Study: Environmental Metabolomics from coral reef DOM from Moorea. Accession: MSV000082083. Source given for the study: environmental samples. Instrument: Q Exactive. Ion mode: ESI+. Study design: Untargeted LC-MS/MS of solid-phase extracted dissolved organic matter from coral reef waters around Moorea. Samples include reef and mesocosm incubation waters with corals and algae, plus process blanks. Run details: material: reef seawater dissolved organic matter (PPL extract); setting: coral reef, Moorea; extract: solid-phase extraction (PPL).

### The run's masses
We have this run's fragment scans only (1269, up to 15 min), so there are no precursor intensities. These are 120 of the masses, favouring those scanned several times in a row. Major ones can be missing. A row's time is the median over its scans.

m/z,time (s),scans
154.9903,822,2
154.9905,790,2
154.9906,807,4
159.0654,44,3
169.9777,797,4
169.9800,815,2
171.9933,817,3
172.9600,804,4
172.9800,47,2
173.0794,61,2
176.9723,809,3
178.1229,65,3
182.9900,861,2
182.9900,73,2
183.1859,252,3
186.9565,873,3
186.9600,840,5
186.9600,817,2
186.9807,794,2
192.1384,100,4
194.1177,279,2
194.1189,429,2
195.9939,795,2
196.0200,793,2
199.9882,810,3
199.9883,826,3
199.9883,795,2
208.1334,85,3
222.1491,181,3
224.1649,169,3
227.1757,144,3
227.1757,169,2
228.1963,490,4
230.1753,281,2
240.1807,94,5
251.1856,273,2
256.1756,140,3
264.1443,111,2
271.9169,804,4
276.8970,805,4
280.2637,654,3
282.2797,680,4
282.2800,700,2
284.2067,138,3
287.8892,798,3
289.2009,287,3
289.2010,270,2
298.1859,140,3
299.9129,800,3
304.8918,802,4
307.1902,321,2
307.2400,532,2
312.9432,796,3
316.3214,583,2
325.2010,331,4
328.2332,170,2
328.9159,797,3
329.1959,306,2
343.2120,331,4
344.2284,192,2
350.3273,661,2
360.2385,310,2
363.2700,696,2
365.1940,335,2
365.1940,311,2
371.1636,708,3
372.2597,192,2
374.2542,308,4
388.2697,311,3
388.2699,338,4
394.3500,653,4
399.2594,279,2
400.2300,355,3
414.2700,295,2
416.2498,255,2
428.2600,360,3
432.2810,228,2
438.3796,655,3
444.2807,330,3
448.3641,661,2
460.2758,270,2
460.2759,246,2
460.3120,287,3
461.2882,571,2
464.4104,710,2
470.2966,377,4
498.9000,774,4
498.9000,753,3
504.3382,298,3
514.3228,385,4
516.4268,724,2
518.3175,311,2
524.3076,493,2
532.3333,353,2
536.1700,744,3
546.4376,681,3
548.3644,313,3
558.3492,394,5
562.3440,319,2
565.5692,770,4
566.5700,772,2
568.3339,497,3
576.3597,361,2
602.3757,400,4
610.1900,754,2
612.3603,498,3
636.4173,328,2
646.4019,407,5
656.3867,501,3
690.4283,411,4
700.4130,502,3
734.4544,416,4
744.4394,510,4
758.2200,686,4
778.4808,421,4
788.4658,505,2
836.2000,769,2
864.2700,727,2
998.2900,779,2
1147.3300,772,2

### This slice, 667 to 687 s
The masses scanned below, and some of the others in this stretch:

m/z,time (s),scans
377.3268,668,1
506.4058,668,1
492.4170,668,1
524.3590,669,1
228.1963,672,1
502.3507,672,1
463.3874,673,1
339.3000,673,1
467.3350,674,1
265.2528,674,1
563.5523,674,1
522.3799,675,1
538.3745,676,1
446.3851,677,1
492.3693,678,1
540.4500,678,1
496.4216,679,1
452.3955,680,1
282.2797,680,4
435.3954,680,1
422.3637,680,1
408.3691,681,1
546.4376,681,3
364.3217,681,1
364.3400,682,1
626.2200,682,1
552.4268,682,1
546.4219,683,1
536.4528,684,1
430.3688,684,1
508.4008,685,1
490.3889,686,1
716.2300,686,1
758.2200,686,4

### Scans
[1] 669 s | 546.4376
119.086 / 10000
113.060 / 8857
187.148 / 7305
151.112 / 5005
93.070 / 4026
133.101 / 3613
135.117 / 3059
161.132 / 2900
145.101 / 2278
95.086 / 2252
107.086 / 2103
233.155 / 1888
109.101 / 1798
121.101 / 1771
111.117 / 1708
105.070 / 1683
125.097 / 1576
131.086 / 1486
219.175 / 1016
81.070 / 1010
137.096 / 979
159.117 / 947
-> Ion formula probably C30H60NO7+. This ion alone may not settle the call. (p = 0.67)

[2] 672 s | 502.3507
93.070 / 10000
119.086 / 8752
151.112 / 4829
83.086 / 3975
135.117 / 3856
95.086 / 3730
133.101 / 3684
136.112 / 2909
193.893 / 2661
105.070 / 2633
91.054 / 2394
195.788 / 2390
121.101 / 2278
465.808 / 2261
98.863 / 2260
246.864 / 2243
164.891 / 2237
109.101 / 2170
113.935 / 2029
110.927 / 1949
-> By mass alone: 151.112 C10H15O+, 135.117 C10H15+, 119.086 C9H11+, 93.070 C7H9+, 83.086 C6H11+.

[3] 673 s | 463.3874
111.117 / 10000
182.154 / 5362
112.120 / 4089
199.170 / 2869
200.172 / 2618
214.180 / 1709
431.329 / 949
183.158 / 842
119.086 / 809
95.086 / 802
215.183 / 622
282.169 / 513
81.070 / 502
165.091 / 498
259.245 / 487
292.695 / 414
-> By mass alone: 119.086 C9H11+, 111.117 C8H15+, 95.086 C7H11+, 81.070 C6H9+.

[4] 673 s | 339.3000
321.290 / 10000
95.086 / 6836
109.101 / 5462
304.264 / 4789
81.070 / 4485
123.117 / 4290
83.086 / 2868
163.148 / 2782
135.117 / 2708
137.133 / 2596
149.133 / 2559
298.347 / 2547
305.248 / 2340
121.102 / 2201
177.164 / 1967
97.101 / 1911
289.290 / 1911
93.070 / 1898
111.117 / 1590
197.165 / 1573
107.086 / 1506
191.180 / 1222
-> Likely formula C20H38N2O2 ([M+H]+, ion C20H39N2O2+). (p = 0.88)

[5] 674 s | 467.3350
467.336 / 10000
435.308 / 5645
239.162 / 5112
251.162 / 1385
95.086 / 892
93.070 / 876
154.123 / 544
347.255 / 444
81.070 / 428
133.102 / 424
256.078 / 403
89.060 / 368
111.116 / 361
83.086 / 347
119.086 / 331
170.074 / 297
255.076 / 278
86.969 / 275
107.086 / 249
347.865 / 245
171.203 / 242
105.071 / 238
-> Neutral losses: CH4O to 435.308. By mass alone: 154.123 C9H16NO+, 133.102 C10H13+, 95.086 C7H11+, 93.070 C7H9+, 81.070 C6H9+. Ranked ion formulas (unconfirmed): C25H48NaO6+, score 0.08.

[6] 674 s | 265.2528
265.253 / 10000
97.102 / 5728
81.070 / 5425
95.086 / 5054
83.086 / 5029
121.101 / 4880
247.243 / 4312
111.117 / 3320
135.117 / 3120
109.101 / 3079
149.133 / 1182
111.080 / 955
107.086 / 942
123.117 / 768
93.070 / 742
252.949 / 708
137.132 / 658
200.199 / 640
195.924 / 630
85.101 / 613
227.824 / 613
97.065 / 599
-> The ion is C18H33O+. (p = 1.00) Class: Fatty Acyls.

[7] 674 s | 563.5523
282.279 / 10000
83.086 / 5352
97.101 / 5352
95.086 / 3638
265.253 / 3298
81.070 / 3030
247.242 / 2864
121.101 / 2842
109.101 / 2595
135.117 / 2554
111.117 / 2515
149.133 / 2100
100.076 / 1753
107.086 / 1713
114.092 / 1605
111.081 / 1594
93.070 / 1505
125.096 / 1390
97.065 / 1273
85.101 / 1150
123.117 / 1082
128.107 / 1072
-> Assigned product ions: 282.279 C18H36NO+, 265.253 C18H33O+, 97.101 C7H13+, 95.086 C7H11+, 83.086 C6H11+, 81.070 C6H9+. The ion is C36H71N2O2+. (p = 1.00) Class: Fatty Acyls.

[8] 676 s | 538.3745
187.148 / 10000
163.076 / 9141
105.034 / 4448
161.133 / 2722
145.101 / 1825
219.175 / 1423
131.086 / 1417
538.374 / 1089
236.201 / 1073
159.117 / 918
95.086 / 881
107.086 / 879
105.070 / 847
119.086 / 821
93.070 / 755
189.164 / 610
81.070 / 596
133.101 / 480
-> Fragments: 187.148 C14H19+, 163.076 C10H11O2+, 161.133 C12H17+, 105.034 C7H5O+. Ion formula probably C30H52NO7+. (p = 0.59)

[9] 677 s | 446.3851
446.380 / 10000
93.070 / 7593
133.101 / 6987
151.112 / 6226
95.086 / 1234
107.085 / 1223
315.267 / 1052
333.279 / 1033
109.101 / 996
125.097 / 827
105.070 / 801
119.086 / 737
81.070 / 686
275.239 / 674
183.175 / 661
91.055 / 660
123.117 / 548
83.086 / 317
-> Ranked ion formulas (unconfirmed): C25H52NO5+, score 0.80. If C25H52NO5+: fragments: 133.101 C10H13+, 93.070 C7H9+.

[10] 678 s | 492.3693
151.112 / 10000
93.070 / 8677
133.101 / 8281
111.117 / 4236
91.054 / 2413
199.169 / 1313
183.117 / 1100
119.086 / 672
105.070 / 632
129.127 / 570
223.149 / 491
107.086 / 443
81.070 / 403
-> The ion is C29H50NO5+. (p = 0.98)

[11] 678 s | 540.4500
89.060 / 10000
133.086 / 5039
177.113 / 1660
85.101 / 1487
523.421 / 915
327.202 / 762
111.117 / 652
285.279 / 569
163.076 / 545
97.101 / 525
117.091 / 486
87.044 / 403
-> Assigned product ions: 523.421 C28H59O8+, 327.202 C14H31O8+, 285.279 C18H37O2+, 163.076 C10H11O2+, 111.117 C8H15+, 85.101 C6H13+. [M+NH4]+ of C28H58O8; a weak lead is CCCCCCCCCCCCCCOCCOCCOCCOCCOCCOCCOCCO or something close to it. (p = 0.52) Class: Organooxygen compounds.

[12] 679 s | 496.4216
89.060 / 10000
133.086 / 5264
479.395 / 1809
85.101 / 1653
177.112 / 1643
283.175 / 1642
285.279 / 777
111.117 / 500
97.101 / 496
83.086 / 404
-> Neutral losses: NH3 to 479.395. [M+NH4]+ of C26H54O7; a weak lead is 3,6,9,12,15,18-Hexaoxadotriacontan-1-ol, CCCCCCCCCCCCCCOCCOCCOCCOCCOCCOCCO or something close to it. (p = 0.59) Class: Organooxygen compounds.

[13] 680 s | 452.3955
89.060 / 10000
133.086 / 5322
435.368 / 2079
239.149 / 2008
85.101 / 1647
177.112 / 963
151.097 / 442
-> Neutral losses: NH3 to 435.368. Fragment formulas: 435.368 C24H51O6+, 239.149 C10H23O6+, 151.097 C6H15O4+, 85.101 C6H13+. Likely CCCCCCCCCCCCCCOCCOCCOCCOCCOCCO or a close isomer (C24H50O6, [M+NH4]+). (p = 0.73) Class: Organooxygen compounds.

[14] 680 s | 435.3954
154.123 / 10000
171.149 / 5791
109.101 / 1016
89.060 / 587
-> Fragment formulas: 171.149 C9H19N2O+, 154.123 C9H16NO+, 109.101 C8H13+. The ion is C27H51N2O2+. (p = 1.00)

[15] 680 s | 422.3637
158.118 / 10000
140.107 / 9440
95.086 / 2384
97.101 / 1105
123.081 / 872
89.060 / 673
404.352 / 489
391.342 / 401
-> Likely formula C26H47NO3 ([M+H]+, ion C26H48NO3+). (p = 0.81)

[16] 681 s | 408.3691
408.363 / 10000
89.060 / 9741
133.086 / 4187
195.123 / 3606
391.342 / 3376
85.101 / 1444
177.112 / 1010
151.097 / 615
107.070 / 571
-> Neutral losses: NH3 to 391.342. By mass alone: 151.097 C6H15O4+, 133.086 C6H13O3+, 107.070 C4H11O3+, 89.060 C4H9O2+, 85.101 C6H13+.

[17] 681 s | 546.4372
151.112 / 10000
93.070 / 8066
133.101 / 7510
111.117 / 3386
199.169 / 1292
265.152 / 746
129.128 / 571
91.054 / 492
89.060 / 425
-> Ion formula probably C30H60NO7+. (p = 0.64)

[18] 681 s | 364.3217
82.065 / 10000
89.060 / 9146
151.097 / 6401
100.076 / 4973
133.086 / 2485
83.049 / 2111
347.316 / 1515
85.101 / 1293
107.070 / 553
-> The ion is C23H42NO2+. A better scan would help confirm this. (p = 0.97)

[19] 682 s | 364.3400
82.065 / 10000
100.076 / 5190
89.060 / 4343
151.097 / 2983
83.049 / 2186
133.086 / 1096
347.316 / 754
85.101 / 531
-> By mass alone: 133.086 C6H13O3+, 100.076 C5H10NO+, 89.060 C4H9O2+, 83.049 C5H7O+, 82.065 C5H8N+.

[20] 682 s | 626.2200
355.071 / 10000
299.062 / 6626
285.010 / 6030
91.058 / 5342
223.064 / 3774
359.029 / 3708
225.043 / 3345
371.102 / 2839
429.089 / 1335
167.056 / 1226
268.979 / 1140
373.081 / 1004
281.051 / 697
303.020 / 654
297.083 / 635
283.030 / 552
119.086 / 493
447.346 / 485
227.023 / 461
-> Reads as siloxane background ion. (p = 0.95)

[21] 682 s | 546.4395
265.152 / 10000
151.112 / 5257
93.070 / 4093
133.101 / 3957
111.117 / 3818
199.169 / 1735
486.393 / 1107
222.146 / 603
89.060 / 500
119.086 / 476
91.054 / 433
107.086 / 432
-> Ion formula probably C30H60NO7+. (p = 0.64)

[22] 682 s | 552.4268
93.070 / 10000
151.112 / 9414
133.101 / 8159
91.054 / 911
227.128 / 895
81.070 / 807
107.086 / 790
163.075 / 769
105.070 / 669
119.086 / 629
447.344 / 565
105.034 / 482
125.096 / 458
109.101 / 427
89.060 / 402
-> Assigned ions: 151.112 C10H15O+, 133.101 C10H13+, 93.070 C7H9+. Ion formula probably C32H58NO6+. (p = 0.54)

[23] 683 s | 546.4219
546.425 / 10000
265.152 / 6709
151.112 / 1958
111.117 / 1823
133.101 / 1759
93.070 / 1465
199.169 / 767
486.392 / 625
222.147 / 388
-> By mass alone: 151.112 C10H15O+, 133.101 C10H13+, 111.117 C8H15+, 93.070 C7H9+.

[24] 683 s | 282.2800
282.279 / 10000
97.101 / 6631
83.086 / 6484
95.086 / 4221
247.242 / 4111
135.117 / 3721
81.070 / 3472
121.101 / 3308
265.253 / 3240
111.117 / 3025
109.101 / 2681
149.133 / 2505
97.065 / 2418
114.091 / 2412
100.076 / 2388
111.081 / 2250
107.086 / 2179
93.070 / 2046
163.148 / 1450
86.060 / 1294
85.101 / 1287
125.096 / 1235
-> Neutral losses: NH3 to 265.253, H2O + NH3 to 247.242. Tentatively the lipid FA 18:1 amide (C18H35NO, [M+H]+). (p = 0.52)

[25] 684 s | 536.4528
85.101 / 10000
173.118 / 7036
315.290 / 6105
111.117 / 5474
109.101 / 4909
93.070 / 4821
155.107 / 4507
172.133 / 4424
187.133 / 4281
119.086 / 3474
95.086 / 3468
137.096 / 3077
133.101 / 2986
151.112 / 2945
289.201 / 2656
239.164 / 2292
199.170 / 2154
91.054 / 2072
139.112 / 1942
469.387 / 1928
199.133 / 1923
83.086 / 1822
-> Ion formula probably C29H62NO7+. This ion alone may not settle the call. (p = 0.60)

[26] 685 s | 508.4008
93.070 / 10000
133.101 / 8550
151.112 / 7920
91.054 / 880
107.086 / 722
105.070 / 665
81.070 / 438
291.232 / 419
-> Ion formula probably C30H54NO5+. (p = 0.68)

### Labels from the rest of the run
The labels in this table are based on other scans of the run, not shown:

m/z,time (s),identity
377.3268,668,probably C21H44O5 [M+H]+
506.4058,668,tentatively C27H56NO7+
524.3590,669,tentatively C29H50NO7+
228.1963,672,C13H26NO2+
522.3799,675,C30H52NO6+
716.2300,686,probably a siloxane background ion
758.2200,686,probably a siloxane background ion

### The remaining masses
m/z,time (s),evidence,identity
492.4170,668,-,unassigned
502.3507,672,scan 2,unassigned
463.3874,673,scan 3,unassigned
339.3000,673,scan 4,probably C20H38N2O2 [M+H]+
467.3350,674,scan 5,unassigned
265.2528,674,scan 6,C18H33O+
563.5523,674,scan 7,C36H71N2O2+
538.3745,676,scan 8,tentatively C30H52NO7+
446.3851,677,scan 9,unassigned
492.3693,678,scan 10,C29H50NO5+
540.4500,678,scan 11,"tentatively CCCCCCCCCCCCCCOCCOCCOCCOCCOCCOCCOCCO or an isomer, C28H58O8 [M+NH4]+, usually a lab contaminant"
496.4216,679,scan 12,"tentatively 3,6,9,12,15,18-Hexaoxadotriacontan-1-ol or an isomer, C26H54O7 [M+NH4]+, usually a lab contaminant"
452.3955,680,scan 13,"likely CCCCCCCCCCCCCCOCCOCCOCCOCCOCCO or an isomer, C24H50O6 [M+NH4]+, usually a lab contaminant"
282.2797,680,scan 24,"tentatively FA 18:1 amide, C18H35NO [M+H]+, usually a lab contaminant"
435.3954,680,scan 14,C27H51N2O2+
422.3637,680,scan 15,probably C26H47NO3 [M+H]+
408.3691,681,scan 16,unassigned
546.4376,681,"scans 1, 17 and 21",tentatively C30H60NO7+
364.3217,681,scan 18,probably C23H42NO2+
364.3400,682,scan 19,unassigned
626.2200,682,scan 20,probably a siloxane background ion
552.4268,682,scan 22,tentatively C32H58NO6+
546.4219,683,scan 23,unassigned
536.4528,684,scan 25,tentatively C29H62NO7+
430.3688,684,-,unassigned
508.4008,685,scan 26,tentatively C30H54NO5+
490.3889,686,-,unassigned